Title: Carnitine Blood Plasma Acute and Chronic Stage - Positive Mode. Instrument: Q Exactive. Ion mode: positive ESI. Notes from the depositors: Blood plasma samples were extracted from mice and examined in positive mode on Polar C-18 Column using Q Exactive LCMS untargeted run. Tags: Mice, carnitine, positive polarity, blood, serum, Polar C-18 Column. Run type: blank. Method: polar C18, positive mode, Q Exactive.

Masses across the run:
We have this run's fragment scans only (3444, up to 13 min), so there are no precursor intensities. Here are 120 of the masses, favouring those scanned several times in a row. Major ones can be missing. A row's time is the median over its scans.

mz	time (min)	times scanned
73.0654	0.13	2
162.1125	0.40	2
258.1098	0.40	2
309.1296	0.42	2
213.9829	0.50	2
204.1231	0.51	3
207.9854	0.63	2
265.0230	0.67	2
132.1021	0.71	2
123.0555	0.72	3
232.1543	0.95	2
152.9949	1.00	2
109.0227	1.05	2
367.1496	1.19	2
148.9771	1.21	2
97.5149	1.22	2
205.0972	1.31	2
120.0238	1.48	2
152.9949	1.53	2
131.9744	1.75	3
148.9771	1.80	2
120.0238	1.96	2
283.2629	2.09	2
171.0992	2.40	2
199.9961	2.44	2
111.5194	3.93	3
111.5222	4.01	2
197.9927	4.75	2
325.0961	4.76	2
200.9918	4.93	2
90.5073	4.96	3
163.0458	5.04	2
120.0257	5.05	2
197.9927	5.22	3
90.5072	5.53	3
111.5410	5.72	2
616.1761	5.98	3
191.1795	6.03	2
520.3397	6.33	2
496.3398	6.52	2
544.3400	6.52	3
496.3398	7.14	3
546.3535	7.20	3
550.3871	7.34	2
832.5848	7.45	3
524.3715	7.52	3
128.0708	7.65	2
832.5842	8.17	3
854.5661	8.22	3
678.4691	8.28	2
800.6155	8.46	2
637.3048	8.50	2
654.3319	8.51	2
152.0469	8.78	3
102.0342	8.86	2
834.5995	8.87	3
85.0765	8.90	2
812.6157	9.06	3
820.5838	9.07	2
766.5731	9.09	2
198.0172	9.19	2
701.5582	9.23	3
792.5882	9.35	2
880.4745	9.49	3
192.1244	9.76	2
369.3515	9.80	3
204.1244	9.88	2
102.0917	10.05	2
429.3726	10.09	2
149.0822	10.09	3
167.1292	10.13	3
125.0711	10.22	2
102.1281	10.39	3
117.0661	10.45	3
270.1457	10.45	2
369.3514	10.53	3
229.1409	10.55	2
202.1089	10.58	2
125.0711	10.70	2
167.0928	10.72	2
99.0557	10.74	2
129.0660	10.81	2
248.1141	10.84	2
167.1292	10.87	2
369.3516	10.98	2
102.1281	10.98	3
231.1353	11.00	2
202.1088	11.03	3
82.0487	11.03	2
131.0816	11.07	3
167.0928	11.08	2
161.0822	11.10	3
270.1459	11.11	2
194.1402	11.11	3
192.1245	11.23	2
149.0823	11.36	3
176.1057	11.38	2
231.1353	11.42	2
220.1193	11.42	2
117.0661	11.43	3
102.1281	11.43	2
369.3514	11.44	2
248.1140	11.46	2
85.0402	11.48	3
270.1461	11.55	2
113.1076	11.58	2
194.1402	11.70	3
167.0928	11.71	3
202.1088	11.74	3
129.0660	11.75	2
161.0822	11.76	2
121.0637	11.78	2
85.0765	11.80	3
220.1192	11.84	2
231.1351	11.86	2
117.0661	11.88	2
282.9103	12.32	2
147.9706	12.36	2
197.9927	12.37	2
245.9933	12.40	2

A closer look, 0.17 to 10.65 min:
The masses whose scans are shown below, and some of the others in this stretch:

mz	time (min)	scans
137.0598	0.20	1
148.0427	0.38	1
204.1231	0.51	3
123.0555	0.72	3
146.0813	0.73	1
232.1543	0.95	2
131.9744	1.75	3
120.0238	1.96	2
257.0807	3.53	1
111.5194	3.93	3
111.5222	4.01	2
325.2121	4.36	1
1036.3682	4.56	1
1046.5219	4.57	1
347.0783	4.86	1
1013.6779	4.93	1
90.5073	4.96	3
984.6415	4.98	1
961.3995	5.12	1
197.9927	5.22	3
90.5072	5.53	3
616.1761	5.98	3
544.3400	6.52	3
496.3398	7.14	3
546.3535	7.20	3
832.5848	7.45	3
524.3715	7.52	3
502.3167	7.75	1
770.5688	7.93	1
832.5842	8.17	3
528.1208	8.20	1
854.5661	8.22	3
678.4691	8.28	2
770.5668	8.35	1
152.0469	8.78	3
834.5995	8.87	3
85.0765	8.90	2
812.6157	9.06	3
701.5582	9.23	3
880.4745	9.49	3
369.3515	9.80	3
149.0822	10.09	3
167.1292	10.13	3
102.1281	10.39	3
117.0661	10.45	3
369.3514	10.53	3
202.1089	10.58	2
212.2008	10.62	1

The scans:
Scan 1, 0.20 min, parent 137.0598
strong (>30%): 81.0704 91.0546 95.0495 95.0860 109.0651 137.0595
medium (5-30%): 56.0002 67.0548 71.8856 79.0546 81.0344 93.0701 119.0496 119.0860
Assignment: Ion C8H9O2+, likely [M+H]+ of C8H8O2; structure open.
Peak formulas, by exact mass:
  67.0548 C5H7+ (C3H2O2 lost)
  79.0546 C6H7+ (C2H2O2 lost)
  81.0344 C5H5O+ (C3H4O lost)
  81.0704 C6H9+ (C2O2 lost)
  91.0546 C7H7+ (CH2O2 lost)
  93.0701 C7H9+ (CO2 lost)
  95.0495 C6H7O+ (C2H2O lost)
  109.0651 C7H9O+ (CO lost)
  119.0496 C8H7O+ (H2O lost)
  137.0595 precursor
Chance of each structure for C8H8O2 [M+H]+:
  Phenylacetic acid, O=C(O)Cc1ccccc1, p=0.10
  4-Hydroxyphenylacetaldehyde, O=CCc1ccc(O)cc1, p=0.04
  not listed, p=0.86

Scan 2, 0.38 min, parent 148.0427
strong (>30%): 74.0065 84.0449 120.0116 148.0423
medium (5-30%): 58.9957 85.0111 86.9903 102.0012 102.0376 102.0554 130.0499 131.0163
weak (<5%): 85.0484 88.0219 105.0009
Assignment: The ion is C5H10NO2S+. Likely class: Carboxylic acids and derivatives.
Peak formulas, by exact mass:
  58.9957 C2H3S+ (C3H7NO2 lost)
  74.0065 C2H4NS+ (C3H6O2 lost)
  84.0449 C4H6NO+ (CH4OS lost)
  85.0111 C4H5S+ (CH5NO2 lost)
  86.9903 C3H3OS+ (C2H7NO lost)
  88.0219 C3H6NS+ (C2H4O2 lost)
  102.0012 C3H4NOS+ (C2H6O lost)
  102.0376 C4H8NS+ (CH2O2 lost)
  102.0554 C4H8NO2+ (CH2S lost)
  105.0009 C3H5O2S+ (C2H5N lost)
  120.0116 C3H6NO2S+ (C2H4 lost)
  131.0163 C5H7O2S+ (NH3 lost)
  148.0423 precursor

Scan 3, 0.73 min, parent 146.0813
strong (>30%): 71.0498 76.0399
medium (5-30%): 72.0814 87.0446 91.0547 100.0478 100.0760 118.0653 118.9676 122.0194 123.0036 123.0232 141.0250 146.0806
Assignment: Best ion formula, uncertain: C6H12NO3+. This ion alone may not settle the call.
Peak formulas, by exact mass:
  71.0498 C4H7O+ (C2H5NO2 lost)
  72.0814 C4H10N+ (C2H2O3 lost)
  76.0399 C2H6NO2+ (C4H6O lost)
  87.0446 C4H7O2+ (C2H5NO lost)
  100.0760 C5H10NO+ (CH2O2 lost)
  146.0806 precursor

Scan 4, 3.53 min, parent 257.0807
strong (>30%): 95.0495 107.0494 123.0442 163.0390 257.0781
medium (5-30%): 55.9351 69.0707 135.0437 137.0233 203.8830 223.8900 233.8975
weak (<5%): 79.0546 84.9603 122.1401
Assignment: [M+H]+ of C15H12O4. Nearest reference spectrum Dihydrodaidzein, O=C1c2ccc(O)cc2OCC1c1ccc(O)cc1; the fit is partial, so an isomer is as likely.
Peak formulas, by exact mass:
  95.0495 C6H7O+
  107.0494 C7H7O+
  123.0442 C7H7O2+
  135.0437 C8H7O2+
  137.0233 C7H5O3+
  163.0390 C9H7O3+ (C6H6O lost)

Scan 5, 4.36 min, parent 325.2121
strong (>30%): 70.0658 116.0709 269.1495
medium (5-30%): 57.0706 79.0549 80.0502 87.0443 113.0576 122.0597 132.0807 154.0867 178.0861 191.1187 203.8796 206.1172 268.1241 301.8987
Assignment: Best ion formula, uncertain: C17H29N2O4+.
Peak formulas, by exact mass:
  57.0706 C4H9+
  70.0658 C4H8N+
  79.0549 C6H7+
  80.0502 C5H6N+
  87.0443 C4H7O2+
  116.0709 C5H10NO2+
  122.0597 C7H8NO+
  132.0807 C9H10N+
  154.0867 C8H12NO2+
  178.0861 C10H12NO2+
  191.1187 C11H15N2O+
  206.1172 C12H16NO2+
  269.1495 C13H21N2O4+ (C4H8 lost)

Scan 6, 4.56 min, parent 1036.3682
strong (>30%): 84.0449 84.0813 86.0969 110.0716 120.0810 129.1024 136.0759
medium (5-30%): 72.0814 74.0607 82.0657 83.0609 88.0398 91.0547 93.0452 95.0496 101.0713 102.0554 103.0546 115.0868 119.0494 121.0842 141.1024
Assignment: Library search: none. No formula scored well. Fragments with one fitting formula: 141.1024 C7H13N2O+, 136.0759 C8H10NO+, 129.1024 C6H13N2O+, 120.0810 C8H10N+, 115.0868 C5H11N2O+, 110.0716 C5H8N3+, 103.0546 C8H7+, 102.0554 C4H8NO2+, 101.0713 C4H9N2O+, 95.0496 C6H7O+, 93.0452 C5H5N2+, 91.0547 C7H7+, 88.0398 C3H6NO2+, 86.0969 C5H12N+, 84.0813 C5H10N+, 84.0449 C4H6NO+, 83.0609 C4H7N2+, 82.0657 C5H8N+, 74.0607 C3H8NO+, 72.0814 C4H10N+.

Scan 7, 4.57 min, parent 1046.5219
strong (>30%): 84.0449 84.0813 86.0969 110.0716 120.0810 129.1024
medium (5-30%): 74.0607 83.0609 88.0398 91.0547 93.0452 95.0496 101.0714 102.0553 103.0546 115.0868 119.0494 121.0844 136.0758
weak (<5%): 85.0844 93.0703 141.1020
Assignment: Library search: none. No formula scored well. Fragments with one fitting formula: 129.1024 C6H13N2O+, 120.0810 C8H10N+, 115.0868 C5H11N2O+, 110.0716 C5H8N3+, 103.0546 C8H7+, 102.0553 C4H8NO2+, 101.0714 C4H9N2O+, 95.0496 C6H7O+, 93.0452 C5H5N2+, 91.0547 C7H7+, 88.0398 C3H6NO2+, 86.0969 C5H12N+, 84.0813 C5H10N+, 84.0449 C4H6NO+, 83.0609 C4H7N2+, 74.0607 C3H8NO+.

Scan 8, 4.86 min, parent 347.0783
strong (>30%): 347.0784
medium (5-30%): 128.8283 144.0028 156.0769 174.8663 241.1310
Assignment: Ion C13H16N4NaO4S+, likely [M+Na]+ of C13H16N4O4S; structure open. Likely class: Benzene and substituted derivatives. This ion alone may not settle the call.
Peak formulas, by exact mass:
  156.0769 C6H10N3O2+
  347.0784 precursor

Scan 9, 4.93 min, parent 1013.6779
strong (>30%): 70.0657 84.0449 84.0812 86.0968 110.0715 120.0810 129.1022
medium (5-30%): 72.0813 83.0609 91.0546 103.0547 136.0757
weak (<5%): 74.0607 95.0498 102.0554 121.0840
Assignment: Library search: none. No formula scored well. Fragments with one fitting formula: 120.0810 C8H10N+, 110.0715 C5H8N3+, 103.0547 C8H7+, 91.0546 C7H7+, 86.0968 C5H12N+, 84.0812 C5H10N+, 84.0449 C4H6NO+, 83.0609 C4H7N2+, 72.0813 C4H10N+, 70.0657 C4H8N+.

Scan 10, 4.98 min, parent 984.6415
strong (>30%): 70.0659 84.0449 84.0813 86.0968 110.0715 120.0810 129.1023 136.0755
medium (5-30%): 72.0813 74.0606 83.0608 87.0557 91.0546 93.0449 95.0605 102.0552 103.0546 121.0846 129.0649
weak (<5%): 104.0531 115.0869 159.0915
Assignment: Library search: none. No formula scored well. Fragments with one fitting formula: 120.0810 C8H10N+, 110.0715 C5H8N3+, 103.0546 C8H7+, 102.0552 C4H8NO2+, 95.0605 C5H7N2+, 93.0449 C5H5N2+, 91.0546 C7H7+, 87.0557 C3H7N2O+, 86.0968 C5H12N+, 84.0813 C5H10N+, 84.0449 C4H6NO+, 83.0608 C4H7N2+, 74.0606 C3H8NO+, 72.0813 C4H10N+, 70.0659 C4H8N+.

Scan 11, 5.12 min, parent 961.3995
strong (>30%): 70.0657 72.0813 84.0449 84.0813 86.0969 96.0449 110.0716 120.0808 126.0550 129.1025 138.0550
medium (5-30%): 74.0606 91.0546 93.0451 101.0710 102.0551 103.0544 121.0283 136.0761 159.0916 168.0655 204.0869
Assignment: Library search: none. No formula scored well. Fragments with one fitting formula: 159.0916 C10H11N2+, 136.0761 C8H10NO+, 129.1025 C6H13N2O+, 120.0808 C8H10N+, 110.0716 C5H8N3+, 103.0544 C8H7+, 102.0551 C4H8NO2+, 101.0710 C4H9N2O+, 96.0449 C5H6NO+, 93.0451 C5H5N2+, 91.0546 C7H7+, 86.0969 C5H12N+, 84.0813 C5H10N+, 84.0449 C4H6NO+, 74.0606 C3H8NO+, 72.0813 C4H10N+, 70.0657 C4H8N+.

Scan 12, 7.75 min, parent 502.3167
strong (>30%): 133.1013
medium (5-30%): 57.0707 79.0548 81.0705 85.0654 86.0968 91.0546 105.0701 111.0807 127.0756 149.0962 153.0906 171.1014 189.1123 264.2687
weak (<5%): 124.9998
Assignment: The ion is C29H44NO6+.
Peak formulas, by exact mass:
  57.0707 C4H9+
  79.0548 C6H7+
  81.0705 C6H9+
  85.0654 C5H9O+
  91.0546 C7H7+
  105.0701 C8H9+
  111.0807 C7H11O+
  127.0756 C7H11O2+
  133.1013 C10H13+
  149.0962 C10H13O+
  153.0906 C9H13O2+
  171.1014 C9H15O3+
  189.1123 C9H17O4+
  264.2687 C18H34N+

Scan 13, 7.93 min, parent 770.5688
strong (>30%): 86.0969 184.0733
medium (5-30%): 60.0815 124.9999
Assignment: The ion is C43H81NO8P+. Likely class: Glycerophospholipids.
Peak formulas, by exact mass:
  60.0815 C3H10N+
  86.0969 C5H12N+
  124.9999 C2H6O4P+
  184.0733 C5H15NO4P+

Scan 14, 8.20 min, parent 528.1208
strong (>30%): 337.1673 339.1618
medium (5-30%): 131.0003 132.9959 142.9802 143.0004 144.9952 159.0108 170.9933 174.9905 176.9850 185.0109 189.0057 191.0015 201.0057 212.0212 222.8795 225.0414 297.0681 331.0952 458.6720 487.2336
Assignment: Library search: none. No formula scored well.

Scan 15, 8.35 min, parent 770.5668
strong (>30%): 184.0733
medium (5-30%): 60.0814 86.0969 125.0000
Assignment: The ion is C43H81NO8P+. Likely class: Glycerophospholipids.
Peak formulas, by exact mass:
  60.0814 C3H10N+
  86.0969 C5H12N+
  125.0000 C2H6O4P+
  184.0733 C5H15NO4P+

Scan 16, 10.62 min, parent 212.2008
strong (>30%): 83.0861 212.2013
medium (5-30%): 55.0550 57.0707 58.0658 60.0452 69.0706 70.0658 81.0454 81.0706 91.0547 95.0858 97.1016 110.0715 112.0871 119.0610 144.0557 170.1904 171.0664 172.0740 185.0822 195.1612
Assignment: The ion is C13H26NO+.
Peak formulas, by exact mass:
  55.0550 C4H7+
  57.0707 C4H9+
  58.0658 C3H8N+
  60.0452 C2H6NO+
  69.0706 C5H9+
  70.0658 C4H8N+
  81.0706 C6H9+
  83.0861 C6H11+
  91.0547 C7H7+
  95.0858 C7H11+
  97.1016 C7H13+
  170.1904 C11H24N+ (C2H2O lost)
  212.2013 precursor
Chance of each structure:
  N-(3-hydroxyundecan-2-yl)acetamide, CCCCCCCCC(O)C(C)NC(C)=O as [M+H-H2O]+, p=0.08
  N-undec-10-enylacetamide, C=CCCCCCCCCCNC(C)=O as [M+H]+, p=0.03
  not listed, p=0.89

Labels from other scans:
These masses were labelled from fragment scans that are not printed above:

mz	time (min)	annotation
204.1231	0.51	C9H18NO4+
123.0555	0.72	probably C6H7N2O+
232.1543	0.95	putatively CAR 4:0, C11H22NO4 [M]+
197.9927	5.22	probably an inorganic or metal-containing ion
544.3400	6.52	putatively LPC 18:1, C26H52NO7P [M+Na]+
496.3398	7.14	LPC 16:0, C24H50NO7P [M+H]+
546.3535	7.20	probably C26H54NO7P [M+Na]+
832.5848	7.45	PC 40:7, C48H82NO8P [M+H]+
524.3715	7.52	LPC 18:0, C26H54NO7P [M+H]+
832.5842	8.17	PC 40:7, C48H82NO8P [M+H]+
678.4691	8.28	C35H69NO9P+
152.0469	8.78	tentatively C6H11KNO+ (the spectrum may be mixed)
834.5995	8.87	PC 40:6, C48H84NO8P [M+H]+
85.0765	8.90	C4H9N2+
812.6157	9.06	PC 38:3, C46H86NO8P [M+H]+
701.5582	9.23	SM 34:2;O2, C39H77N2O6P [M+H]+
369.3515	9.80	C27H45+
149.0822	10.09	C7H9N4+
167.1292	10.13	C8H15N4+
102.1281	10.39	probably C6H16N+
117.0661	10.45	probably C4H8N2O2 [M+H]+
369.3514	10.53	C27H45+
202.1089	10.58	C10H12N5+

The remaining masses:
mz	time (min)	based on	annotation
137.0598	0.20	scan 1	probably C8H8O2 [M+H]+
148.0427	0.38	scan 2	C5H10NO2S+
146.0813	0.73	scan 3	tentatively C6H12NO3+
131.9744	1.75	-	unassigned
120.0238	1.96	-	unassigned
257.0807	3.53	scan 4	tentatively Dihydrodaidzein or an isomer, C15H12O4 [M+H]+
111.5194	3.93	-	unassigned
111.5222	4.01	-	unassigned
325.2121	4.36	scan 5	tentatively C17H29N2O4+
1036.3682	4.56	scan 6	unassigned
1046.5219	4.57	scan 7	unassigned
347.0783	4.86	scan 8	probably C13H16N4O4S [M+Na]+
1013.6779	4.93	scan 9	unassigned
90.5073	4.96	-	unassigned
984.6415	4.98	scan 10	unassigned
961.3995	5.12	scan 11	unassigned
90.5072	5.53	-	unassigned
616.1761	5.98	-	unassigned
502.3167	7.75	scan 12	C29H44NO6+
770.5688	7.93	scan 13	C43H81NO8P+
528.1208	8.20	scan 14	unassigned
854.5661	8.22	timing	probably [M+Na]+ of the molecule that gives 832.5842 (PC 40:7)
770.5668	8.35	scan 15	C43H81NO8P+
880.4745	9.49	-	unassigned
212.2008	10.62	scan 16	C13H26NO+

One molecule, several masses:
- At 8.17 min, 2 masses probably come from one molecule, PC 40:7 (C48H82NO8P): 832.5842 [M+H]+ and 854.5661 [M+Na]+.